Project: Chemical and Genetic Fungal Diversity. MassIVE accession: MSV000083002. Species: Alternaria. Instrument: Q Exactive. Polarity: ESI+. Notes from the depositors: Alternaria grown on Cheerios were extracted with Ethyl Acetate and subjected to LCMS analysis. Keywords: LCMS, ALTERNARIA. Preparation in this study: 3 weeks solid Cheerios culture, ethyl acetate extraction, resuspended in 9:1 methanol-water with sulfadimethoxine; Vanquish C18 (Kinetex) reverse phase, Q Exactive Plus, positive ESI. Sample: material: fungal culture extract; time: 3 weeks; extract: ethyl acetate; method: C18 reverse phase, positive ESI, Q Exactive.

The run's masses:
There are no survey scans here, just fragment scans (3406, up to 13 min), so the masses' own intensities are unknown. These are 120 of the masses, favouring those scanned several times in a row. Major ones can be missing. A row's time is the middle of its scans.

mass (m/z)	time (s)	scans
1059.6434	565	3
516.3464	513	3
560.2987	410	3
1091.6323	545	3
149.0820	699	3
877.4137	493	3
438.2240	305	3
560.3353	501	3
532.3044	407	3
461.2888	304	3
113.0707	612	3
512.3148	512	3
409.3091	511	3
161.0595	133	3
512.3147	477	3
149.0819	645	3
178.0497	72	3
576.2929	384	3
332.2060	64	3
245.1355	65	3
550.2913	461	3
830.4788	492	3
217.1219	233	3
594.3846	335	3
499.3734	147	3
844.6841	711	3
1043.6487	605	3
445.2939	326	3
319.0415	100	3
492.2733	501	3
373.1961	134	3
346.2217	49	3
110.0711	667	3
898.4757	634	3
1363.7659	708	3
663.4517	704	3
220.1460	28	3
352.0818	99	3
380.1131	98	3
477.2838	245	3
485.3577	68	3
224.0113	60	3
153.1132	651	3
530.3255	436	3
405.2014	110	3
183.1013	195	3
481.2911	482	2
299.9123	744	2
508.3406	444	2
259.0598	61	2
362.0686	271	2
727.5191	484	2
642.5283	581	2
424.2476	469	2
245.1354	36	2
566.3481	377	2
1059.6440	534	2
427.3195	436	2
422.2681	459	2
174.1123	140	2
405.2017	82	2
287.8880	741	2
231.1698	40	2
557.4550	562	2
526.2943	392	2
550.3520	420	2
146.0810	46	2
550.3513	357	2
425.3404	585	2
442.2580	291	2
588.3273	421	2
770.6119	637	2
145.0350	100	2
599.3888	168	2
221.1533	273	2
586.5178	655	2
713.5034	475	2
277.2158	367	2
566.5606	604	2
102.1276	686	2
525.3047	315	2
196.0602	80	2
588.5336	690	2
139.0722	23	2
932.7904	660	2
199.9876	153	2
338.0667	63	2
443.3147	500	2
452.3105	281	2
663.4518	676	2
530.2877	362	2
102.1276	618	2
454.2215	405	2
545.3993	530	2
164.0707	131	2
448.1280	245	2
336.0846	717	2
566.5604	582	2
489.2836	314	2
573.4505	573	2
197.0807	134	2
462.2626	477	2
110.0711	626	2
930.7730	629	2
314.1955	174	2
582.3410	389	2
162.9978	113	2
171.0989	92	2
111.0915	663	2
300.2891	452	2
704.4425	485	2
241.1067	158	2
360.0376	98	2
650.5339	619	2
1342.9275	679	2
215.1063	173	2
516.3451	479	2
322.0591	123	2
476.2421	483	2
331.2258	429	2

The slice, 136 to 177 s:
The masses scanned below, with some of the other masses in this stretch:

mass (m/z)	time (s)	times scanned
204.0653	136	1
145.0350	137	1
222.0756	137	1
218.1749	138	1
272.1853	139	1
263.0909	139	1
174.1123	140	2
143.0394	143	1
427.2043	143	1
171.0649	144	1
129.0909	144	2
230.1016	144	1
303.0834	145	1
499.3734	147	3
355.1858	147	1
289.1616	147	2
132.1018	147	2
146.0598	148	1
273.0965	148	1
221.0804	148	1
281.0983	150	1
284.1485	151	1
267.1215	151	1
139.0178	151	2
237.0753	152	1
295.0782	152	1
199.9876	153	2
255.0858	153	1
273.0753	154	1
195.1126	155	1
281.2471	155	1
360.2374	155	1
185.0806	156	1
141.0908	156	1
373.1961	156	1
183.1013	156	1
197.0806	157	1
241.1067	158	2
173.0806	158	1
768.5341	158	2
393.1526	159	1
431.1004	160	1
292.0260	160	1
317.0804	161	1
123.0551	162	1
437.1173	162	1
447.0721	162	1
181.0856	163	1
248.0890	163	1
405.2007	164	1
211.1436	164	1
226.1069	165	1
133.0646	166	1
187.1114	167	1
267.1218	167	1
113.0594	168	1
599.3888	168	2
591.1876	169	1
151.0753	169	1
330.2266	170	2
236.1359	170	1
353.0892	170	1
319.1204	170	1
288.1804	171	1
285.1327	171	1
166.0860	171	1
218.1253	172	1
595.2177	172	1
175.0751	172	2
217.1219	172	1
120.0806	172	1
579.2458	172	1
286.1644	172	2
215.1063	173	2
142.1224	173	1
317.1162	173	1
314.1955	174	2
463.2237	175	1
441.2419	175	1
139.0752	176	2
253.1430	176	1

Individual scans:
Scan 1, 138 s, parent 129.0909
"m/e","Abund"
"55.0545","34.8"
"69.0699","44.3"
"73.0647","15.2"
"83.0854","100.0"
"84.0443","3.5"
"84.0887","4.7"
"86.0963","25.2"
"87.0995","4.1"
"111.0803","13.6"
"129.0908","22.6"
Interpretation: Ion C7H13O2+; neutral C7H12O2, RDBE 2; structure open.
Annotated peaks: 55.0545 = C4H7+ | 69.0699 = C5H9+ | 73.0647 = C4H9O+ | 83.0854 = C6H11+ | 111.0803 = C7H11O+ | 129.0908 = C7H13O2+ precursor

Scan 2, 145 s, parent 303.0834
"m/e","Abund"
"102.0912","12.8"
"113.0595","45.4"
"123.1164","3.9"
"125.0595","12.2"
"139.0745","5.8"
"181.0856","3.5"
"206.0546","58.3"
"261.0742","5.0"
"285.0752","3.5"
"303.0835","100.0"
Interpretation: C14H16NaO6+; most likely C14H16O6 as [M+Na]+. No structure assigned. Estimated probability 0.87.
Annotated peaks: 113.0595 = C6H9O2+ | 125.0595 = C7H9O2+ | 139.0745 = C8H11O2+ | 181.0856 = C10H13O3+ | 206.0546 = C9H11NaO4+• | 303.0835 = C14H16NaO6+ precursor

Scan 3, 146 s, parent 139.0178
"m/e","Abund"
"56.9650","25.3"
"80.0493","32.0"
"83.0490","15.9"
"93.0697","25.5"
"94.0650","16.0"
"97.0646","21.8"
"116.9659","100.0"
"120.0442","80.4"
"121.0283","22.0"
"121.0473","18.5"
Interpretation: No confident formula. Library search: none.

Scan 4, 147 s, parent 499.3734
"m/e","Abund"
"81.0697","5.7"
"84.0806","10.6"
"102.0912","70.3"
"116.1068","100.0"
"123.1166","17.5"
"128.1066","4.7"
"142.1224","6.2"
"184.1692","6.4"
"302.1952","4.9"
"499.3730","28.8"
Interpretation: C27H51N2O6+; most likely C27H50N2O6 as [M+H]+. No structure assigned. Estimated probability 0.97.
Annotated peaks: 81.0697 = C6H9+ | 84.0806 = C5H10N+ | 102.0912 = C5H12NO+ | 116.1068 = C6H14NO+ | 123.1166 = C9H15+ | 128.1066 = C7H14NO+ | 142.1224 = C8H16NO+ | 184.1692 = C11H22NO+ | 302.1952 = C15H28NO5+ | 499.3730 = C27H51N2O6+ precursor

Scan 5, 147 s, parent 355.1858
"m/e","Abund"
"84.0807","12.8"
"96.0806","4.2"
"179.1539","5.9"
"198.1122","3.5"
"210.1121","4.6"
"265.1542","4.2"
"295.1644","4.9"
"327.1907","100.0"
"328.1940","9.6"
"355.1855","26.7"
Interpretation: Ion formula C17H27N2O6+; adduct and structure open. Estimated probability 0.99.
Annotated peaks: 84.0807 = C5H10N+ | 96.0806 = C6H10N+ | 179.1539 = C11H19N2+ | 210.1121 = C11H16NO3+ | 265.1542 = C14H21N2O3+ | 295.1644 = C15H23N2O4+ | 327.1907 = C16H27N2O5+ | 355.1855 = C17H27N2O6+ precursor

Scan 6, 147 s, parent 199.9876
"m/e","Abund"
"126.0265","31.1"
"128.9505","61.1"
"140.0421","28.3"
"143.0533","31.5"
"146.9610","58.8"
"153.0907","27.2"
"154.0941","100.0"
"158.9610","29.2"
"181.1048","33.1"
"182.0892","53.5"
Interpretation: Reads as iron adduct ion (FeC5H8N2O3+). This scan alone may not settle the call. Estimated probability 0.93.

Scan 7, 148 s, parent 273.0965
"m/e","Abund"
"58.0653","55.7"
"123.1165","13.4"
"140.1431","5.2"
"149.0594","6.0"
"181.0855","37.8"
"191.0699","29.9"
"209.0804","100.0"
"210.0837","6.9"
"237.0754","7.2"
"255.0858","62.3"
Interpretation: C12H17O7+; most likely C12H16O7 as [M+H]+. No structure assigned. Estimated probability 0.99.
Annotated peaks: 123.1165 = C9H15+ | 149.0594 = C9H9O2+ | 181.0855 = C10H13O3+ | 191.0699 = C11H11O3+ | 209.0804 = C11H13O4+ | 237.0754 = C12H13O5+ | 255.0858 = C12H15O6+

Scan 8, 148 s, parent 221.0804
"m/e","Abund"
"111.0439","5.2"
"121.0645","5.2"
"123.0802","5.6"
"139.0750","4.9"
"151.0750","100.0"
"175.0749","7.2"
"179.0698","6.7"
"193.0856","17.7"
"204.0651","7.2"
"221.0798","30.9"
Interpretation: Ion formula C12H13O4+; adduct and structure open. Estimated probability 0.99.
Annotated peaks: 111.0439 = C6H7O2+ | 121.0645 = C8H9O+ | 123.0802 = C8H11O+ | 139.0750 = C8H11O2+ | 151.0750 = C9H11O2+ | 175.0749 = C11H11O2+ | 179.0698 = C10H11O3+ | 193.0856 = C11H13O3+ | 221.0798 = C12H13O4+ precursor

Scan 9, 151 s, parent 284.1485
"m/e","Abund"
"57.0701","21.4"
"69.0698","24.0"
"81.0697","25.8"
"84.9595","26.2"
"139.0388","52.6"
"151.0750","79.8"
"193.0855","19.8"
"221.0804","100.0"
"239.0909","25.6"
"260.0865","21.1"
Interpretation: C14H22NO5+; most likely C14H18O5 as [M+NH4]+. No structure assigned. Estimated probability 0.95.
Annotated peaks: 57.0701 = C4H9+ | 69.0698 = C5H9+ | 81.0697 = C6H9+ | 139.0388 = C7H7O3+ | 151.0750 = C9H11O2+ | 193.0855 = C11H13O3+ | 221.0804 = C12H13O4+ | 239.0909 = C12H15O5+

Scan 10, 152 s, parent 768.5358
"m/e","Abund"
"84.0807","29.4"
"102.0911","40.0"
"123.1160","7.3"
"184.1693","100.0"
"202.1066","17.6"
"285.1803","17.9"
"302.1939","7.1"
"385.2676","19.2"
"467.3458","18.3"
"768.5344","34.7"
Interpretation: Small ions: 123.1160 C9H15+, 102.0911 C5H12NO+, 84.0807 C5H10N+. Possible markers: 84.0807 (lysine or pipecolate immonium). No confident formula. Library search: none.

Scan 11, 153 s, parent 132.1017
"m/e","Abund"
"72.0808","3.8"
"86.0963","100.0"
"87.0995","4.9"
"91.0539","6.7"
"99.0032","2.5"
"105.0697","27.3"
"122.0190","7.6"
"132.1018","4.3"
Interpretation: C6H14NO2+; most likely C6H13NO2 as [M+H]+. No structure assigned. Estimated probability 1.00. Likely class: Carboxylic acids and derivatives.
Annotated peaks: 86.0963 = C5H12N+ | 132.1018 = C6H14NO2+ precursor
Ranked candidates for C6H13NO2 [M+H]+: Leucine, CC(C)CC(N)C(=O)O: 15% | Isoleucine, CCC(C)C(N)C(=O)O: 4% | Norleucine, CCCCC(N)C(=O)O: 4% | none of these: 77%

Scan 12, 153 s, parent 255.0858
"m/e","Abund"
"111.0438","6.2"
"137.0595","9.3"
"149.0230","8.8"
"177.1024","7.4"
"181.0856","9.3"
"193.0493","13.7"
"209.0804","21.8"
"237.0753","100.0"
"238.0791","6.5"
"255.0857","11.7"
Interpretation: Elutes with scan 7, and the two masses fit one molecule, C12H16O7, as [M+H]+ there and [M+H-H2O]+ here. That would make the ion C12H15O6+.
Annotated peaks: 111.0438 = C6H7O2+ | 137.0595 = C8H9O2+ | 149.0230 = C8H5O3+ | 181.0856 = C10H13O3+ | 193.0493 = C10H9O4+ | 209.0804 = C11H13O4+ | 237.0753 = C12H13O5+ | 255.0857 = C12H15O6+ precursor

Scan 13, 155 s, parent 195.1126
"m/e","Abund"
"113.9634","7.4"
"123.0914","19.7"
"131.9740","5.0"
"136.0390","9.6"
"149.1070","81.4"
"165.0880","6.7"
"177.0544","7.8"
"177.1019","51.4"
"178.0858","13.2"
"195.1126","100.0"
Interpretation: Ion formula C10H15N2O2+; adduct and structure open. Estimated probability 0.99.
Annotated peaks: 123.0914 = C7H11N2+ | 136.0390 = C7H6NO2+ | 149.1070 = C9H13N2+ | 177.1019 = C10H13N2O+ | 178.0858 = C10H12NO2+ | 195.1126 = C10H15N2O2+ precursor
Ranked candidates for C10H14N2O2 [M+H]+: 3-ethyl-4-(1H-imidazol-5-ylmethyl)oxolan-2-one, CCC1C(=O)OCC1Cc1cnc[nH]1: 11% | Laccarin, CC(O)=C1C(O)=NC2C1=NCCC2C: 7% | 3-(4,5,6,7-tetrahydro-1H-benzimidazol-2-yl)propanoic acid, O=C(O)CCc1nc2c([nH]1)CCCC2: 4% | none of these: 78%

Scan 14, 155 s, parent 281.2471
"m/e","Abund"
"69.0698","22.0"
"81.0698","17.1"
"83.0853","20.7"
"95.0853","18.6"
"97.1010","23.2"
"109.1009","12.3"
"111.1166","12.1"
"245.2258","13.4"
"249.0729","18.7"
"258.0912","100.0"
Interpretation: Ion formula C18H33O2+; adduct and structure open. Estimated probability 1.00.
Annotated peaks: 69.0698 = C5H9+ | 81.0698 = C6H9+ | 83.0853 = C6H11+ | 95.0853 = C7H11+ | 97.1010 = C7H13+ | 109.1009 = C8H13+ | 111.1166 = C8H15+ | 245.2258 = C18H29+

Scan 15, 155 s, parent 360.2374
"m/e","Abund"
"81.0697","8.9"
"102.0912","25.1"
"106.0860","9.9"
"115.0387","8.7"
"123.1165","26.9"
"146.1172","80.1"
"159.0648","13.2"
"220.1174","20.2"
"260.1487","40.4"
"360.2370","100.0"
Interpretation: C18H34NO6+; most likely C18H33NO6 as [M+H]+. No structure assigned. Estimated probability 0.99. Likely class: Fatty Acyls.
Annotated peaks: 81.0697 = C6H9+ | 102.0912 = C5H12NO+ | 106.0860 = C4H12NO2+ | 115.0387 = C5H7O3+ | 123.1165 = C9H15+ | 146.1172 = C7H16NO2+ | 159.0648 = C7H11O4+ | 220.1174 = C9H18NO5+ | 260.1487 = C12H22NO5+ | 360.2370 = C18H34NO6+ precursor
Ranked candidates for C18H33NO6 [M+H]+: COC(=O)CCC(=O)OCCOCCN1C(C)(C)CC(O)CC1(C)C (in silico): 13% | COC(=O)CCC(=O)OC1CC(C)(C)N(OCC(C)(C)O)C(C)(C)C1: 7% | none of these: 80%

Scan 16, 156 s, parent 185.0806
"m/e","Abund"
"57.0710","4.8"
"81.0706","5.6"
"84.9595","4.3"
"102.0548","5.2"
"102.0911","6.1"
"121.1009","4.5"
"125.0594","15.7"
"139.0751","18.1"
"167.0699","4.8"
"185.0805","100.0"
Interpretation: C9H13O4+; most likely C9H12O4 as [M+H]+. No structure assigned. Estimated probability 0.95.
Annotated peaks: 81.0706 = C6H9+ | 125.0594 = C7H9O2+ | 139.0751 = C8H11O2+ | 167.0699 = C9H11O3+ | 185.0805 = C9H13O4+ precursor

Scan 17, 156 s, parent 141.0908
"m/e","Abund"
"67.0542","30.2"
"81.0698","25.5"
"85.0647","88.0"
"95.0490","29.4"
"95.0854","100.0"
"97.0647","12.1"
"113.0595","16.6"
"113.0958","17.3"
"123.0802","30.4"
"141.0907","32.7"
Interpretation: C8H13O2+; most likely C8H12O2 as [M+H]+. No structure assigned. Estimated probability 0.75.
Annotated peaks: 67.0542 = C5H7+ | 81.0698 = C6H9+ | 85.0647 = C5H9O+ | 95.0490 = C6H7O+ | 95.0854 = C7H11+ | 97.0647 = C6H9O+ | 113.0595 = C6H9O2+ | 113.0958 = C7H13O+ | 123.0802 = C8H11O+ | 141.0907 = C8H13O2+ precursor

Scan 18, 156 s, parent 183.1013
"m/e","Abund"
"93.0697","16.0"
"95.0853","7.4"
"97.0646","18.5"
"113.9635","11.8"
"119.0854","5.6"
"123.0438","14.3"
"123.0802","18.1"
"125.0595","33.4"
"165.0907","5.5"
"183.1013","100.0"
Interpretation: Ion formula C10H15O3+; adduct and structure open. Estimated probability 1.00.
Annotated peaks: 93.0697 = C7H9+ | 95.0853 = C7H11+ | 97.0646 = C6H9O+ | 119.0854 = C9H11+ | 123.0438 = C7H7O2+ | 123.0802 = C8H11O+ | 125.0595 = C7H9O2+ | 165.0907 = C10H13O2+ | 183.1013 = C10H15O3+ precursor

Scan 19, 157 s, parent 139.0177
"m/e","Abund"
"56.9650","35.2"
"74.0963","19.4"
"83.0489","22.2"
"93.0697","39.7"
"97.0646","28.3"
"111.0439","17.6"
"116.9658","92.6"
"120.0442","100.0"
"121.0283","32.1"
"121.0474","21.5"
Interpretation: No confident formula. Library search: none.

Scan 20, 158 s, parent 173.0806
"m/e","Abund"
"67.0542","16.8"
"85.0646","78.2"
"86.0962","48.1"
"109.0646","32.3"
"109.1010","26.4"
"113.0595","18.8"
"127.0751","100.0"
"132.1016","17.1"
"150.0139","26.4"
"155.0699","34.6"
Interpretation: Precursor loses H2O to 155.0699, CH2O2 to 127.0751, C2H4O2 to 113.0595, CH2O2 + H2O to 109.0646. Small ions: 155.0699 C8H11O3+, 127.0751 C7H11O2+, 113.0595 C6H9O2+, 109.0646 C7H9O+, 85.0646 C5H9O+, 67.0542 C5H7+. No confident formula. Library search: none.

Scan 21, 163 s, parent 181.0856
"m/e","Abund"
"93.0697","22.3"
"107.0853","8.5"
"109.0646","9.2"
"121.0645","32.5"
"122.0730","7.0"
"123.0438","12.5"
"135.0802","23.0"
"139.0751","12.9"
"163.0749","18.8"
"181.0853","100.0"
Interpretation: Ion formula C10H13O3+; adduct and structure open. Estimated probability 1.00.
Annotated peaks: 93.0697 = C7H9+ | 107.0853 = C8H11+ | 109.0646 = C7H9O+ | 121.0645 = C8H9O+ | 122.0730 = C8H10O+• | 123.0438 = C7H7O2+ | 135.0802 = C9H11O+ | 139.0751 = C8H11O2+ | 163.0749 = C10H11O2+ | 181.0853 = C10H13O3+ precursor

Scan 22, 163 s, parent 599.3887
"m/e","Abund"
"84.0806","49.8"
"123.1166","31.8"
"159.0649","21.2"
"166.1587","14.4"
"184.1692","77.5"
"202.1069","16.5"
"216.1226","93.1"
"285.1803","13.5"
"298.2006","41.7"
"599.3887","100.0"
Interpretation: Ion formula probably C31H55N2O9+. Estimated probability 0.67.
Annotated peaks: 84.0806 = C5H10N+ | 123.1166 = C9H15+ | 159.0649 = C7H11O4+ | 166.1587 = C11H20N+ | 184.1692 = C11H22NO+ | 202.1069 = C9H16NO4+ | 216.1226 = C10H18NO4+ | 285.1803 = C14H25N2O4+ | 298.2006 = C16H28NO4+ | 599.3887 = C31H55N2O9+ precursor

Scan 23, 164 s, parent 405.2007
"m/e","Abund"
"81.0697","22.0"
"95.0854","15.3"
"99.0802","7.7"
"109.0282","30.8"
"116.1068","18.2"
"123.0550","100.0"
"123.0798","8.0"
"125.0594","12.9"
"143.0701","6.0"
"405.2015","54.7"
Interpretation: Candidate ion formulas, none certain: C21H29N2O6+, score 0.61. If C21H29N2O6+: assigned ions: 143.0701 C7H11O3+, 125.0594 C7H9O2+, 123.0798 C8H11O+, 123.0550 C6H7N2O+, 116.1068 C6H14NO+, 109.0282 C6H5O2+, 99.0802 C6H11O+, 95.0854 C7H11+, 81.0697 C6H9+. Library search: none.

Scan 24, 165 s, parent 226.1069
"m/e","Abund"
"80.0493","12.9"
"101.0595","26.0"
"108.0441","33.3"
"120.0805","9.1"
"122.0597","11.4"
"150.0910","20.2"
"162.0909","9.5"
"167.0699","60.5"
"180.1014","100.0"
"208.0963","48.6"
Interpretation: C11H16NO4+; most likely C11H15NO4 as [M+H]+. No structure assigned. Estimated probability 0.99.
Annotated peaks: 80.0493 = C5H6N+ | 101.0595 = C5H9O2+ | 108.0441 = C6H6NO+ | 120.0805 = C8H10N+ | 122.0597 = C7H8NO+ | 150.0910 = C9H12NO+ | 162.0909 = C10H12NO+ | 167.0699 = C9H11O3+ | 180.1014 = C10H14NO2+ | 208.0963 = C11H14NO3+
Ranked candidates for C11H15NO4 [M+H]+: 5-[2-formyl-5-(hydroxymethyl)pyrrol-1-yl]pentanoic acid, O=Cc1ccc(CO)n1CCCCC(=O)O (in silico): 11% | none of these: 89%

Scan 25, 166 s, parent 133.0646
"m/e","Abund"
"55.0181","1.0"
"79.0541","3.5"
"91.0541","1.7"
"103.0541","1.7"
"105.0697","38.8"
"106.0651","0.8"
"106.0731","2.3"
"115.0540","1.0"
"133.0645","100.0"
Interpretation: Ion formula C9H9O+; adduct and structure open. Estimated probability 1.00.
Annotated peaks: 79.0541 = C6H7+ | 91.0541 = C7H7+ | 103.0541 = C8H7+ | 105.0697 = C8H9+ | 133.0645 = C9H9O+ precursor

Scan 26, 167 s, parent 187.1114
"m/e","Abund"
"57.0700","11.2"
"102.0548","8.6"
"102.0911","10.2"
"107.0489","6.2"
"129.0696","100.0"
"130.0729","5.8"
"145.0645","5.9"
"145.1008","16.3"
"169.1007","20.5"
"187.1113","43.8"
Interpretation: Ion formula C13H15O+; adduct and structure open. Estimated probability 0.98.
Annotated peaks: 57.0700 = C4H9+ | 107.0489 = C7H7O+ | 129.0696 = C10H9+ | 145.0645 = C10H9O+ | 145.1008 = C11H13+ | 169.1007 = C13H13+ | 187.1113 = C13H15O+ precursor

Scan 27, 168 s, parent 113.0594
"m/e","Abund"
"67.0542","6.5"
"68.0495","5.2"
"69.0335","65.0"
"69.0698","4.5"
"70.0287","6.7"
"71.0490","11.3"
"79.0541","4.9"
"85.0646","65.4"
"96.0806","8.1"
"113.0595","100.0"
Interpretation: [M+H-H2O]+ of C6H10O3; best candidate, uncertain: (Hydroxyethyl)methacrylate, C=C(C)C(=O)OCCO. Estimated probability 0.62.
Annotated peaks: 67.0542 = C5H7+ | 69.0335 = C4H5O+ | 69.0698 = C5H9+ | 71.0490 = C4H7O+ | 85.0646 = C5H9O+ | 113.0595 = C6H9O2+ precursor
Ranked candidates for C6H10O3 [M+H-H2O]+: (Hydroxyethyl)methacrylate, C=C(C)C(=O)OCCO: 62% | none of these: 38%

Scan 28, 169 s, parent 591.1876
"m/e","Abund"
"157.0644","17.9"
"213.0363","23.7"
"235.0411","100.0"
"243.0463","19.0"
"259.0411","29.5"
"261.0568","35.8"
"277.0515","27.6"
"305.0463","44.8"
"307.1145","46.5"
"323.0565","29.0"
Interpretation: No confident formula. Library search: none.

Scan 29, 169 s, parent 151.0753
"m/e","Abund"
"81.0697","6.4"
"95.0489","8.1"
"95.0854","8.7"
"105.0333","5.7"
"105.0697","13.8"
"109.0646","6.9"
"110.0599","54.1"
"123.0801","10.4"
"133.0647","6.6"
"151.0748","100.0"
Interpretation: Ion formula C9H11O2+; adduct and structure open. Estimated probability 0.94.
Annotated peaks: 81.0697 = C6H9+ | 95.0489 = C6H7O+ | 95.0854 = C7H11+ | 105.0333 = C7H5O+ | 105.0697 = C8H9+ | 109.0646 = C7H9O+ | 123.0801 = C8H11O+ | 133.0647 = C9H9O+ | 151.0748 = C9H11O2+ precursor

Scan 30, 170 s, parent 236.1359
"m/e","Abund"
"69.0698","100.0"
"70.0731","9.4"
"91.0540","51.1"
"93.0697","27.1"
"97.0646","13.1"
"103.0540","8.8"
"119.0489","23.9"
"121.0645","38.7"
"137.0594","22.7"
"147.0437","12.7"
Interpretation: Ion formula C14H19O3+; adduct and structure open. What was isolated is the M+1 isotope of that ion. Estimated probability 0.98.

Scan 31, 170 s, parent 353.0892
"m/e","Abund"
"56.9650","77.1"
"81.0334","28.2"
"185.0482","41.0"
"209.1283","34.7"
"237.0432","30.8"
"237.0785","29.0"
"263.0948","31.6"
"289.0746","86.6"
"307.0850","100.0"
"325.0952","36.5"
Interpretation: Precursor loses CO to 325.0952, CH2O2 to 307.0850, CH2O2 + H2O to 289.0746. Small ions: 81.0334 C5H5O+. No confident formula. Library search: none.

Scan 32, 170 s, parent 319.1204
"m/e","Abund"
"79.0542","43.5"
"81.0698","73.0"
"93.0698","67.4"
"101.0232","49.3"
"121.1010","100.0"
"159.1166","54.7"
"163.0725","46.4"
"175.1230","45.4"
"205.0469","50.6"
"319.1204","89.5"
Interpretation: Small ions: 159.1166 C12H15+, 101.0232 C4H5O3+, 93.0698 C7H9+, 81.0698 C6H9+, 79.0542 C6H7+. Candidate ion formulas, none certain: C17H20ClN2O2+, score 0.31. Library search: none.

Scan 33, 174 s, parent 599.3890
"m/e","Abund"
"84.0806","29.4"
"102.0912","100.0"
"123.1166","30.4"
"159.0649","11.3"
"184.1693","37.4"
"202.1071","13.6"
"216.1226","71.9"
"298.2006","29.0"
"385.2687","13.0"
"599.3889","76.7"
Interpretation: Candidate ion formulas, none certain: C31H55N2O9+, score 0.58. If C31H55N2O9+: assigned product ions: 385.2687 C20H37N2O5+, 298.2006 C16H28NO4+, 216.1226 C10H18NO4+, 202.1071 C9H16NO4+, 184.1693 C11H22NO+, 159.0649 C7H11O4+, 123.1166 C9H15+, 102.0912 C5H12NO+, 84.0806 C5H10N+. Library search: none.

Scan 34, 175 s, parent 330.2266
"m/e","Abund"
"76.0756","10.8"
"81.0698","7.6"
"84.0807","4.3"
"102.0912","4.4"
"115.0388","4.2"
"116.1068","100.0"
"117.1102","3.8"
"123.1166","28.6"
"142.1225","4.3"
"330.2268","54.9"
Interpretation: C17H32NO5+; most likely C17H31NO5 as [M+H]+. No structure assigned. Estimated probability 0.96. Likely class: Fatty Acyls.
Annotated peaks: 76.0756 = C3H10NO+ | 81.0698 = C6H9+ | 84.0807 = C5H10N+ | 102.0912 = C5H12NO+ | 115.0388 = C5H7O3+ | 116.1068 = C6H14NO+ | 123.1166 = C9H15+ | 142.1225 = C8H16NO+ | 330.2268 = C17H32NO5+ precursor
Ranked candidates for C17H31NO5 [M+H]+: COCCN1C(C)(C)CC(OC(=O)CCCC(=O)O)CC1(C)C (in silico): 9% | COCCN1C(C)(C)CC(OC(=O)CCC(=O)OC)CC1(C)C (in silico): 6% | none of these: 85%

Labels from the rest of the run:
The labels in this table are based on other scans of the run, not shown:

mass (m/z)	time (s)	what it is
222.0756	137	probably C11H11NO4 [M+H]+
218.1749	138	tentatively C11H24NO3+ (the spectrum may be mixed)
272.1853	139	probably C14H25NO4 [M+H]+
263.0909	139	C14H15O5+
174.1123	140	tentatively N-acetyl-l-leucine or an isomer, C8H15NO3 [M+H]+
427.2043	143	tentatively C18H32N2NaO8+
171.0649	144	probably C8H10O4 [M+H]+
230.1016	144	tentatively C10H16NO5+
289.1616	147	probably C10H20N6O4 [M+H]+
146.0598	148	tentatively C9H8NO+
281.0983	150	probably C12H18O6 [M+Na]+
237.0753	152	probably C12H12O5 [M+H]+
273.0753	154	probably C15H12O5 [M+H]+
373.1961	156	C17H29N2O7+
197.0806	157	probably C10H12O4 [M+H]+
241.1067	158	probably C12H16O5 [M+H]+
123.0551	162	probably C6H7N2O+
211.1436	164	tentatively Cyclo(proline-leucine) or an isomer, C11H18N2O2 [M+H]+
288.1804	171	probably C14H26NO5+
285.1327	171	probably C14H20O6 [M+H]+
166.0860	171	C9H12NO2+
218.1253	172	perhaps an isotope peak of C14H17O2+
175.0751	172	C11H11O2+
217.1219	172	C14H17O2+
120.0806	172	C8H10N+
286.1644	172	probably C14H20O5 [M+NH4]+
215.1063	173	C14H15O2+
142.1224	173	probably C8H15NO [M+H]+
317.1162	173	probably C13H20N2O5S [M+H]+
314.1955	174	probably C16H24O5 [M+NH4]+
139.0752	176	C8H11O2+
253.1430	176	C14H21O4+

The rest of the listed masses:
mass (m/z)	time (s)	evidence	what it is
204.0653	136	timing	probably [M+H-H2O]+ of the molecule that gives 222.0756 (C11H11NO4)
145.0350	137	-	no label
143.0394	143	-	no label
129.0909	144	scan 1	C7H13O2+
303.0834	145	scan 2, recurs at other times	probably C14H16O6 [M+Na]+ (perhaps background, or a peak's tail)
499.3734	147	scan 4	probably C27H50N2O6 [M+H]+
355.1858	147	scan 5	C17H27N2O6+
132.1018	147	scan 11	probably C6H13NO2 [M+H]+
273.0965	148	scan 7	probably C12H16O7 [M+H]+
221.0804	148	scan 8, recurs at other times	C12H13O4+ (perhaps background, or a peak's tail)
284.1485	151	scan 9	probably C14H18O5 [M+NH4]+
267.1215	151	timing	probably [M+H]+ of the molecule that gives 284.1485 (C14H18O5)
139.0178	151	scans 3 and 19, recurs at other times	no label (perhaps background, or a peak's tail)
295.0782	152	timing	probably [M+Na]+ of the molecule that gives 273.0965 (C12H16O7)
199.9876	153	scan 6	probably an iron adduct ion
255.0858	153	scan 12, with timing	probably [M+H-H2O]+ of the molecule that gives 273.0965 (C12H16O7)
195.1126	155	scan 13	C10H15N2O2+
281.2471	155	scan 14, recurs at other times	C18H33O2+ (perhaps background, or a peak's tail)
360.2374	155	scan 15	probably C18H33NO6 [M+H]+
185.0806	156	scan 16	probably C9H12O4 [M+H]+
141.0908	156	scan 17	probably C8H12O2 [M+H]+
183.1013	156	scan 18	C10H15O3+
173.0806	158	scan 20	no label
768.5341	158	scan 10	no label
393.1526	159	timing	probably [2M+H]+ of the molecule that gives 197.0806 (C10H12O4)
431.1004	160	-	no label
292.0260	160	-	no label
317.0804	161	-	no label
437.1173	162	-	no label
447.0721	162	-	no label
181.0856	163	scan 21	C10H13O3+
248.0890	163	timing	probably [M+Na]+ of the molecule that gives 226.1069 (C11H15NO4)
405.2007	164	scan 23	no label
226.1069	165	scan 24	probably C11H15NO4 [M+H]+
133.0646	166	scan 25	C9H9O+
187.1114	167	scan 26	C13H15O+
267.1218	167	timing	probably [M+H-H2O]+ of the molecule that gives 285.1327 (C14H20O6)
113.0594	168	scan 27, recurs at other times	tentatively (Hydroxyethyl)methacrylate, C6H10O3 [M+H-H2O]+, usually a lab contaminant (perhaps background, or a peak's tail)
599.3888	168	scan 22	tentatively C31H55N2O9+
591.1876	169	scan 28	no label
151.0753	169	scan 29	C9H11O2+
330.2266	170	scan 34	probably C17H31NO5 [M+H]+
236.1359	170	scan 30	perhaps an isotope peak of C14H19O3+
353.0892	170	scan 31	no label
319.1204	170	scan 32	no label
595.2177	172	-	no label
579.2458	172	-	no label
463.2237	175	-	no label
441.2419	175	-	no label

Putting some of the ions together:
- At 137 s, 2 masses probably come from one molecule, C11H11NO4: 222.0756 [M+H]+ and 204.0653 [M+H-H2O]+.
- At 148 s, 3 masses probably come from one molecule, C12H16O7: 273.0965 [M+H]+, 295.0782 [M+Na]+ and 255.0858 [M+H-H2O]+.
- At 151 s, 2 masses probably come from one molecule, C14H18O5: 284.1485 [M+NH4]+ and 267.1215 [M+H]+.
- At 157 s, 2 masses probably come from one molecule, C10H12O4: 197.0806 [M+H]+ and 393.1526 [2M+H]+.
- At 165 s, 2 masses probably come from one molecule, C11H15NO4: 226.1069 [M+H]+ and 248.0890 [M+Na]+.
- At 171 s, 2 masses probably come from one molecule, C14H20O6: 285.1327 [M+H]+ and 267.1218 [M+H-H2O]+.